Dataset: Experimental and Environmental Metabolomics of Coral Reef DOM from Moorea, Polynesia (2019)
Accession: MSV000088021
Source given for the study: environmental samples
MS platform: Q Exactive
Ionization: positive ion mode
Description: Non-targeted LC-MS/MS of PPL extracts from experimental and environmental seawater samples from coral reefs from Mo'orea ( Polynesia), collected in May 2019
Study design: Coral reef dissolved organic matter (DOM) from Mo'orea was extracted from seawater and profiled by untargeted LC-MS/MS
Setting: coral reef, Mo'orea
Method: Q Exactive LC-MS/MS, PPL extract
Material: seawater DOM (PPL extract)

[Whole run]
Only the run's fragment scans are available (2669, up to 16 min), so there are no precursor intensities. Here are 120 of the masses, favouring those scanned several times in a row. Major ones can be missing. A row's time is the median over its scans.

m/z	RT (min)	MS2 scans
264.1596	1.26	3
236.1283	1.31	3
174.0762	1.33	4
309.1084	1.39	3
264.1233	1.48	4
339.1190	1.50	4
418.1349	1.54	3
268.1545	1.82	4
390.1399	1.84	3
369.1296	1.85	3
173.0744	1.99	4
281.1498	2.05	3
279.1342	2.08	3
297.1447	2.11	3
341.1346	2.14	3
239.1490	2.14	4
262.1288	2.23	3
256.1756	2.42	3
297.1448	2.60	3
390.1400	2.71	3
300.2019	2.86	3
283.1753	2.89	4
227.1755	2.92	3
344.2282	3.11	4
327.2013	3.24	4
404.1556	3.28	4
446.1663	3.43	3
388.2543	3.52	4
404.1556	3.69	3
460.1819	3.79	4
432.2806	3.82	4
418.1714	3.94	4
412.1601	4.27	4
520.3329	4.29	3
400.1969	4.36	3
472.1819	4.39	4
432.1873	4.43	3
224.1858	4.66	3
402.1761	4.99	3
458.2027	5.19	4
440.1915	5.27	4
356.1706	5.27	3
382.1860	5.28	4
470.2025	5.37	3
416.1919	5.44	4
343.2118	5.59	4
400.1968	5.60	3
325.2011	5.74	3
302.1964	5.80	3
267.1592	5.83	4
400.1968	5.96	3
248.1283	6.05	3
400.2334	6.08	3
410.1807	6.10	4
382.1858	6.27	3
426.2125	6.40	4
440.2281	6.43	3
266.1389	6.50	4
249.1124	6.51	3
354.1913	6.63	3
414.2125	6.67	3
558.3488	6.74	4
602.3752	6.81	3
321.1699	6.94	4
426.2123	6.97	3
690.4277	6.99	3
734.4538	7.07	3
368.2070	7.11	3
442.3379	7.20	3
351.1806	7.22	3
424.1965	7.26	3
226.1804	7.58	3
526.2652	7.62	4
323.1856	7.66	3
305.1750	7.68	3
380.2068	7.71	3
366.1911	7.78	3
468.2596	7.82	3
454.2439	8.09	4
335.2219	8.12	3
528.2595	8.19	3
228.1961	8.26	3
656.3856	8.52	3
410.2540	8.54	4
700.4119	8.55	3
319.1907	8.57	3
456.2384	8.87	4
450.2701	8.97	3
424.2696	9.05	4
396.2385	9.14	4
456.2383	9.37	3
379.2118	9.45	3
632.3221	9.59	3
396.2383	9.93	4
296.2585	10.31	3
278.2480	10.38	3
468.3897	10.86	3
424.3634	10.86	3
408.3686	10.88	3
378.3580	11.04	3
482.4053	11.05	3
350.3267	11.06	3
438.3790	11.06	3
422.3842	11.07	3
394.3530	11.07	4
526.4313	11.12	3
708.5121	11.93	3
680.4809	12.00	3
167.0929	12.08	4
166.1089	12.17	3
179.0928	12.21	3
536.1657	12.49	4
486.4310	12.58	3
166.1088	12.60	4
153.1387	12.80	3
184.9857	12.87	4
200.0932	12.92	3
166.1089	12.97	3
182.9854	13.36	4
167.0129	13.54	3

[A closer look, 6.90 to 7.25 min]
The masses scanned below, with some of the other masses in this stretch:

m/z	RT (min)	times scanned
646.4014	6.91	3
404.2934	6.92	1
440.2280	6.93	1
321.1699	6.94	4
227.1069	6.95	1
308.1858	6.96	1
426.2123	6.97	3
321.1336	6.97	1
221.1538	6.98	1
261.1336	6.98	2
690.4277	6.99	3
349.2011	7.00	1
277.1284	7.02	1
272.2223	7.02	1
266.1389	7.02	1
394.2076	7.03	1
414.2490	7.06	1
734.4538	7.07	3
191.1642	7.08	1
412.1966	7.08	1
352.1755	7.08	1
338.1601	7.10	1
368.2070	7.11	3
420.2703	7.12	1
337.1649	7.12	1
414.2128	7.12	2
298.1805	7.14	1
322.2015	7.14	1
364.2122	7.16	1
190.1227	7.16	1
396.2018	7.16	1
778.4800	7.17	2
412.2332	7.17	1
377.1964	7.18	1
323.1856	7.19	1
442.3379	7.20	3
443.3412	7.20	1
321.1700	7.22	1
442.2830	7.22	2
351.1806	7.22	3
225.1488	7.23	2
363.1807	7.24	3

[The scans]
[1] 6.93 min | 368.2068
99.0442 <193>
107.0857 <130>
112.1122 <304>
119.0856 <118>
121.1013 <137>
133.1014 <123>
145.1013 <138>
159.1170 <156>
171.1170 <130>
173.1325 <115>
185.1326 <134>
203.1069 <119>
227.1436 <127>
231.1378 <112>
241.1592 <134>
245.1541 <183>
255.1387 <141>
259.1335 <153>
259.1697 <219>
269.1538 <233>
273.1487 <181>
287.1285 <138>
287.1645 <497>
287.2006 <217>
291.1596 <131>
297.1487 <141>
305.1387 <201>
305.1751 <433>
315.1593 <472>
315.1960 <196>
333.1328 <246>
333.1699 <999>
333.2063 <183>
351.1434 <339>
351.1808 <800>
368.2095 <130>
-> Composition C19H30NO6+; not identified further.

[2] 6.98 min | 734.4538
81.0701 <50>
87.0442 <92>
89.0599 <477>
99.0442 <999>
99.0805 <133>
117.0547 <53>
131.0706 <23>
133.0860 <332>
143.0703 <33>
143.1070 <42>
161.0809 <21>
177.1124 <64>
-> Peaks explained: 99.0442 C5H7O2+, 89.0599 C4H9O2+. C33H68NO16+; most likely C33H64O16 as [M+NH4]+. No structure assigned.

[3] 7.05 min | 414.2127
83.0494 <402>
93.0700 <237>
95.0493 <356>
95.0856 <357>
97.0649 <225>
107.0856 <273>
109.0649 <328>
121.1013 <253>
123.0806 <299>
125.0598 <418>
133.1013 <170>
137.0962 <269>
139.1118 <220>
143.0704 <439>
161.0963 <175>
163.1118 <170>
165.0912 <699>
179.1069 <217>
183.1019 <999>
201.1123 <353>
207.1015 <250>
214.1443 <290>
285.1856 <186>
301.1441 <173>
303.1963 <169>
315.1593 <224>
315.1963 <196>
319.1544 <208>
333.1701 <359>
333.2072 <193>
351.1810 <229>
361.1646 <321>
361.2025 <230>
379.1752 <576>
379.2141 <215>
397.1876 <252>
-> Assigned product ions: 379.1752 C20H27O7+, 183.1019 C10H15O3+, 165.0912 C10H13O2+, 143.0704 C7H11O3+. Composition C20H32NO8+; not identified further.

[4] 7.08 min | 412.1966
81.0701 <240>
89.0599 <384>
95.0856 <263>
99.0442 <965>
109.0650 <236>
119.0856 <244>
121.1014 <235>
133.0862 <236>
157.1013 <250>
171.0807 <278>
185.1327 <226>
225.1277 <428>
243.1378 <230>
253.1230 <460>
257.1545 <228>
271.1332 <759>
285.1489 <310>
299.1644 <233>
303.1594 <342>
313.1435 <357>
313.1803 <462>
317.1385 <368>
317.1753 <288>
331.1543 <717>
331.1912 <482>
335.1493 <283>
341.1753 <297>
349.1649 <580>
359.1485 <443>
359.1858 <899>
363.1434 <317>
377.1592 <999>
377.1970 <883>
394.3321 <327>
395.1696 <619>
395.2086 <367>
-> C20H30NO8+; most likely C20H26O8 as [M+NH4]+. No structure assigned.

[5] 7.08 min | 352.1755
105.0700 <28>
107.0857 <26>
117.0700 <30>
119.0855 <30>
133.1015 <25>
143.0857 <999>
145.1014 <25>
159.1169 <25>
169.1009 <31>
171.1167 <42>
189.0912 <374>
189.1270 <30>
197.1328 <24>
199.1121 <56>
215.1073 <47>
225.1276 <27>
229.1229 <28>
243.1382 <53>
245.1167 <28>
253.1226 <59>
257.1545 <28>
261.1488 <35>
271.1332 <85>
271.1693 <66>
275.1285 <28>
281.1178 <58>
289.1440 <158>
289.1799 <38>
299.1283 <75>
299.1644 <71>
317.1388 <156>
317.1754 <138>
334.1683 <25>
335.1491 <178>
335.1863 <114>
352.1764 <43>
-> Assigned product ions: 335.1491 C18H23O6+, 317.1388 C18H21O5+, 289.1440 C17H21O4+, 271.1332 C17H19O3+, 189.0912 C12H13O2+, 143.0857 C11H11+. Composition C18H26NO6+; not identified further.

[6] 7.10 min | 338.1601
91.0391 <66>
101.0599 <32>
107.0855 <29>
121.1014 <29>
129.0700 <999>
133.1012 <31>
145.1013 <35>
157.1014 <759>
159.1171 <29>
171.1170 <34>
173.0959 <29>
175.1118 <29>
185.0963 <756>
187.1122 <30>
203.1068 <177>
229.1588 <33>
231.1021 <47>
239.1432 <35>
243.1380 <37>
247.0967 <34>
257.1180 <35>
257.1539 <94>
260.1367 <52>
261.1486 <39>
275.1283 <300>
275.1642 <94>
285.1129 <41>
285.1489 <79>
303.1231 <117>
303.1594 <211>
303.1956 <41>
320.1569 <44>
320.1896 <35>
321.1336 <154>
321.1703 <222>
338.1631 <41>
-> Fragments: 157.1014 C12H13+, 129.0700 C10H9+. C17H24NO6+; most likely C17H20O6 as [M+NH4]+. No structure assigned.

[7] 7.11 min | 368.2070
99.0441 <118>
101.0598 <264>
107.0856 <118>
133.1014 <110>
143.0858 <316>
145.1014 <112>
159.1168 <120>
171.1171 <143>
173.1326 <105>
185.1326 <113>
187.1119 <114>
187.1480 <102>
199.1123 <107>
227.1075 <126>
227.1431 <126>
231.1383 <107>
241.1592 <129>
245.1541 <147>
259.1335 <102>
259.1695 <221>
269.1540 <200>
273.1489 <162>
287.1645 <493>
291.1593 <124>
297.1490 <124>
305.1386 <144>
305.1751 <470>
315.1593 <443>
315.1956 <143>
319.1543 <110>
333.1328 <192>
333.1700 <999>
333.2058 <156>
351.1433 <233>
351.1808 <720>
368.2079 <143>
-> Peaks explained: 351.1808 C19H27O6+, 333.1700 C19H25O5+, 315.1593 C19H23O4+, 305.1751 C18H25O4+, 287.1645 C18H23O3+, 143.0858 C11H11+. C19H30NO6+; most likely C19H26O6 as [M+NH4]+. No structure assigned.

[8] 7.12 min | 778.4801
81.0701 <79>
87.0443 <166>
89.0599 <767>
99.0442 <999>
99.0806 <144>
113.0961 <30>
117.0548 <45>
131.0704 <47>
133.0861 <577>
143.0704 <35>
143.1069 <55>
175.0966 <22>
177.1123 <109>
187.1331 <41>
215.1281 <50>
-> Assigned product ions: 99.0442 C5H7O2+, 89.0599 C4H9O2+. C35H72NO17+; most likely C35H68O17 as [M+NH4]+. No structure assigned.
Chance of each structure for C35H68O17 [M+NH4]+:
16% C#CCOCCOCCOCCOCCOCCOCCOCCOCCOCCOCCOCCOCCOCCOCCOCCOCCO
84% none of these

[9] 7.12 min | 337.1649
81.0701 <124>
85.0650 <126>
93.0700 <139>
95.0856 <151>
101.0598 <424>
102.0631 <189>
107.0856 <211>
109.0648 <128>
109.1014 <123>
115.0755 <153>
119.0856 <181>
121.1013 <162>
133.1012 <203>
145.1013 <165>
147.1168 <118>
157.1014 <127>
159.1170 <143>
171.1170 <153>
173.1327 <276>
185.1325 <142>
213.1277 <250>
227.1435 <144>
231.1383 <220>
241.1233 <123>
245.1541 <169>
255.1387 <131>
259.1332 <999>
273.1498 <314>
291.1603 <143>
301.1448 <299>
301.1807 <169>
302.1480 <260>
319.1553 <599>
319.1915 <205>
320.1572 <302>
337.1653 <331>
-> C18H25O6+; most likely C18H24O6 as [M+H]+. No structure assigned.

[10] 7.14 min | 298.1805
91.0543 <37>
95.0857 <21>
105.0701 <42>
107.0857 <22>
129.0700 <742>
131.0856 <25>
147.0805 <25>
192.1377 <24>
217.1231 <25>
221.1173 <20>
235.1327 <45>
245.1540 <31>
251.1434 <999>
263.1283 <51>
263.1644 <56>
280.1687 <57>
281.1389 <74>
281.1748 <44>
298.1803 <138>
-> Peaks explained: 251.1434 C18H19O+, 129.0700 C10H9+. Composition C19H24NO2+; not identified further.

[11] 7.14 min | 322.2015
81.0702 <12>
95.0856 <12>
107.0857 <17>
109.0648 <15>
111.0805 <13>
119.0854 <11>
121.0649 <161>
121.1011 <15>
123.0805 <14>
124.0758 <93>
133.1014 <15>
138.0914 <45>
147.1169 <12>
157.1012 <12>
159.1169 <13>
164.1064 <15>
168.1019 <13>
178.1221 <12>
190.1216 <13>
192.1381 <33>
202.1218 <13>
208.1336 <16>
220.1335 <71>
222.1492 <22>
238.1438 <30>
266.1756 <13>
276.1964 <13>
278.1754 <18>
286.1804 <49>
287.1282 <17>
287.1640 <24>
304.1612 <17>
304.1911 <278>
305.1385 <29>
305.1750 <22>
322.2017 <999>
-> Assigned ions: 304.1911 C18H26NO3+, 124.0758 C7H10NO+, 121.0649 C8H9O+. Composition C18H28NO4+; not identified further.

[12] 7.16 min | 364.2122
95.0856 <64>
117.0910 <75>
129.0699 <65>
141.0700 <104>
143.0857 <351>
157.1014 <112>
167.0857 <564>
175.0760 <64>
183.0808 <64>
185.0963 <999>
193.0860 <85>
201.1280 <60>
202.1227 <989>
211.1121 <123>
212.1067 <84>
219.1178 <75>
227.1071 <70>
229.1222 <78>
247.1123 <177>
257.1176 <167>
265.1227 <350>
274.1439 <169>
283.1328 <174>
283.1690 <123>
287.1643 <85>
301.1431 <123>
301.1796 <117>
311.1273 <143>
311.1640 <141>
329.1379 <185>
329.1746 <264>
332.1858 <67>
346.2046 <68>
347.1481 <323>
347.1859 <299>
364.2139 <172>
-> Assigned ions: 202.1227 C13H16NO+, 185.0963 C13H13O+, 167.0857 C13H11+, 143.0857 C11H11+. Composition C20H30NO5+; not identified further.

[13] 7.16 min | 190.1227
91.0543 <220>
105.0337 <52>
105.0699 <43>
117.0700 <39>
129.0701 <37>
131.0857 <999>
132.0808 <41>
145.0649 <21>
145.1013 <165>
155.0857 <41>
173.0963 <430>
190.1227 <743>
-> Assigned product ions: 173.0963 C12H13O+, 145.1013 C11H13+, 131.0857 C10H11+, 91.0543 C7H7+. Composition C12H16NO+; not identified further.

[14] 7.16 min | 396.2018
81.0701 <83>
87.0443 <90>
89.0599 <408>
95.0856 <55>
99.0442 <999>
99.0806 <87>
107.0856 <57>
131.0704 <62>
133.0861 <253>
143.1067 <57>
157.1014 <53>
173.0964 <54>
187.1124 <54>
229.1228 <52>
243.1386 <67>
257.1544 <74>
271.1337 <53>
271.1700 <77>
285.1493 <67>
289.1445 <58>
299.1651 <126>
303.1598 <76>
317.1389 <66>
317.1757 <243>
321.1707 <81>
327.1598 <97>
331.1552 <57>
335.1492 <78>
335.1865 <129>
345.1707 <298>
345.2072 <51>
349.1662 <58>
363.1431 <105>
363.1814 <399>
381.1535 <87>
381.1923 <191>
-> Fragments: 99.0442 C5H7O2+, 89.0599 C4H9O2+. C20H30NO7+; most likely C20H26O7 as [M+NH4]+. No structure assigned.

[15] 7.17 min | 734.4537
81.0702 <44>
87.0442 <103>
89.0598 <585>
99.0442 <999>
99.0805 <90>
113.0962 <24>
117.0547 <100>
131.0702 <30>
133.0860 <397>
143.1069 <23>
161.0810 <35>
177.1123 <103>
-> Fragment formulas: 133.0860 C6H13O3+, 99.0442 C5H7O2+, 89.0598 C4H9O2+, 87.0442 C4H7O2+. C33H68NO16+; most likely C33H64O16 as [M+NH4]+. No structure assigned.

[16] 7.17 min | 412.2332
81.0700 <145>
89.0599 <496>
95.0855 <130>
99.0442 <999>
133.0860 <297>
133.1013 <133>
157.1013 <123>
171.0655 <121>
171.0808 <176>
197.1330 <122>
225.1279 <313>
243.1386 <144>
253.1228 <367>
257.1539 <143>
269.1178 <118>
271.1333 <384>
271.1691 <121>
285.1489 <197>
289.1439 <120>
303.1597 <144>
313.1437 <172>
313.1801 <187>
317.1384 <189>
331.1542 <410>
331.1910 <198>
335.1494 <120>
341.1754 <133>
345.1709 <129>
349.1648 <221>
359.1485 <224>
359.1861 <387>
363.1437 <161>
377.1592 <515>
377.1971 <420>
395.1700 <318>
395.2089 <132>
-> Peaks explained: 377.1971 C21H29O6+, 331.1542 C19H23O5+, 99.0442 C5H7O2+, 89.0599 C4H9O2+. C21H34NO7+; most likely C21H30O7 as [M+NH4]+. No structure assigned.

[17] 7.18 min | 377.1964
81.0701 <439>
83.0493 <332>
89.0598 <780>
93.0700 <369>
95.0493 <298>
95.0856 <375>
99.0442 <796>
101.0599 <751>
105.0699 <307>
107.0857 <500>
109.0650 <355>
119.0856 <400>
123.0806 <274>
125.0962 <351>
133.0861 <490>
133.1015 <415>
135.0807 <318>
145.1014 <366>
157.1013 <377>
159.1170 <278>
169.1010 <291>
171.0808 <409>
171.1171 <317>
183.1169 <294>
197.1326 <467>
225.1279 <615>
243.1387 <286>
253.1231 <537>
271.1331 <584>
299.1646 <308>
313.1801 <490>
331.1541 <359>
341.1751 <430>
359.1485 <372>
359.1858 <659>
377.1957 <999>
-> Elutes with scan 16, and together they fit one molecule, C21H30O7, as [M+NH4]+ there and [M+H-H2O]+ here. That would make the ion C21H29O6+.

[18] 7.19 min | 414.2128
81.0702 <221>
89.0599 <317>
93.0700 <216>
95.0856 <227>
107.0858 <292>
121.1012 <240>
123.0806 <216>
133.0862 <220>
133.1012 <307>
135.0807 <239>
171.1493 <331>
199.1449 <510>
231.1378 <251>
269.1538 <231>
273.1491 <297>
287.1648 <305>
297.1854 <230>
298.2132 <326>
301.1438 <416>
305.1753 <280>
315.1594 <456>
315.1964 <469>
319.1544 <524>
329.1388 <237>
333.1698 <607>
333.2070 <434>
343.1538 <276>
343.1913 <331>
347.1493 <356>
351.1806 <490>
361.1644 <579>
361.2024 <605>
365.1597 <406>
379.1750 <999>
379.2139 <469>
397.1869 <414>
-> Fragments: 379.1750 C20H27O7+, 361.1644 C20H25O6+, 351.1806 C19H27O6+, 333.1698 C19H25O5+, 319.1544 C18H23O5+, 315.1594 C19H23O4+. C20H32NO8+; most likely C20H28O8 as [M+NH4]+. No structure assigned.

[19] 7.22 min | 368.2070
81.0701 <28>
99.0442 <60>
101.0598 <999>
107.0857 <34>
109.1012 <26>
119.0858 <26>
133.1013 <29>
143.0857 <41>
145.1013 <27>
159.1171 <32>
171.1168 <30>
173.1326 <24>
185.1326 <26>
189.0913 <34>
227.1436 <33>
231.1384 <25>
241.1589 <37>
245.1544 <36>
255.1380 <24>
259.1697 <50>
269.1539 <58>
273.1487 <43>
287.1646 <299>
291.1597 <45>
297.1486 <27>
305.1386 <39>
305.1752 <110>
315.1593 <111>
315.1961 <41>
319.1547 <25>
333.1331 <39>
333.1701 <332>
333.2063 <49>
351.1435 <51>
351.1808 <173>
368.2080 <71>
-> Peaks explained: 333.1701 C19H25O5+, 287.1646 C18H23O3+, 101.0598 C5H9O2+. C19H30NO6+; most likely C19H26O6 as [M+NH4]+. No structure assigned.

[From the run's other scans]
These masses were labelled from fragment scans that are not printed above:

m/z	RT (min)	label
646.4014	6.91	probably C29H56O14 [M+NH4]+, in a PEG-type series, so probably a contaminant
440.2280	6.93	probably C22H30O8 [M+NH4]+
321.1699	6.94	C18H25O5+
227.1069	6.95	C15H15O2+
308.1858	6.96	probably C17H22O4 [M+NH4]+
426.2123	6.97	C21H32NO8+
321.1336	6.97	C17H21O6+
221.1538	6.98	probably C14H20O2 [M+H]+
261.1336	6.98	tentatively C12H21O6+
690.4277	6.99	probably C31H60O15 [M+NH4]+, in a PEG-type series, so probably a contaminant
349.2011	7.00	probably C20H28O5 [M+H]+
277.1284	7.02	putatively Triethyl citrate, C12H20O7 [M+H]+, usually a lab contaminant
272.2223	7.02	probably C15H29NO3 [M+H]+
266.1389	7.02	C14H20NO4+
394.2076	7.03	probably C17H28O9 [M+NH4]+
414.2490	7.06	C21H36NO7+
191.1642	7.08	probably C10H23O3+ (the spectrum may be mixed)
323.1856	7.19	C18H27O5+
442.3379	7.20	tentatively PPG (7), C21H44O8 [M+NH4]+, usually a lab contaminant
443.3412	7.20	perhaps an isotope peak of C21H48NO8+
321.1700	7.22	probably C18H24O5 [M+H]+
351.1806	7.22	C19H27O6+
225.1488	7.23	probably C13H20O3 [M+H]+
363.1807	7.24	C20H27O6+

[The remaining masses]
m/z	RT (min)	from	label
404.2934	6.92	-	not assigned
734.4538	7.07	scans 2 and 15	probably C33H64O16 [M+NH4]+, in a PEG-type series, so probably a contaminant
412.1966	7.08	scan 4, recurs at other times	probably C20H26O8 [M+NH4]+ (perhaps background, or a peak's tail)
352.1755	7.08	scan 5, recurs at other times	C18H26NO6+ (perhaps background, or a peak's tail)
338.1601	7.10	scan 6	probably C17H20O6 [M+NH4]+
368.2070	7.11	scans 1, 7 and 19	probably C19H26O6 [M+NH4]+
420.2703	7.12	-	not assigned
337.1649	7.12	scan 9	probably C18H24O6 [M+H]+
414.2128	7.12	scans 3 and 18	probably C20H28O8 [M+NH4]+
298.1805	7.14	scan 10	C19H24NO2+
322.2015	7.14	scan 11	C18H28NO4+
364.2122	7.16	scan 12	C20H30NO5+
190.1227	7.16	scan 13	C12H16NO+
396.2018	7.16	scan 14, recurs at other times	probably C20H26O7 [M+NH4]+ (perhaps background, or a peak's tail)
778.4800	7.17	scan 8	probably C35H68O17 [M+NH4]+, in a PEG-type series, so probably a contaminant
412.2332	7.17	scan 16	probably C21H30O7 [M+NH4]+
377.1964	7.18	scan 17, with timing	probably [M+H-H2O]+ of the molecule that gives 412.2332 (C21H30O7)
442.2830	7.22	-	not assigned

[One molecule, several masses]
- At 7.17 min, 2 masses probably come from one molecule, C21H30O7: 412.2332 [M+NH4]+ and 377.1964 [M+H-H2O]+.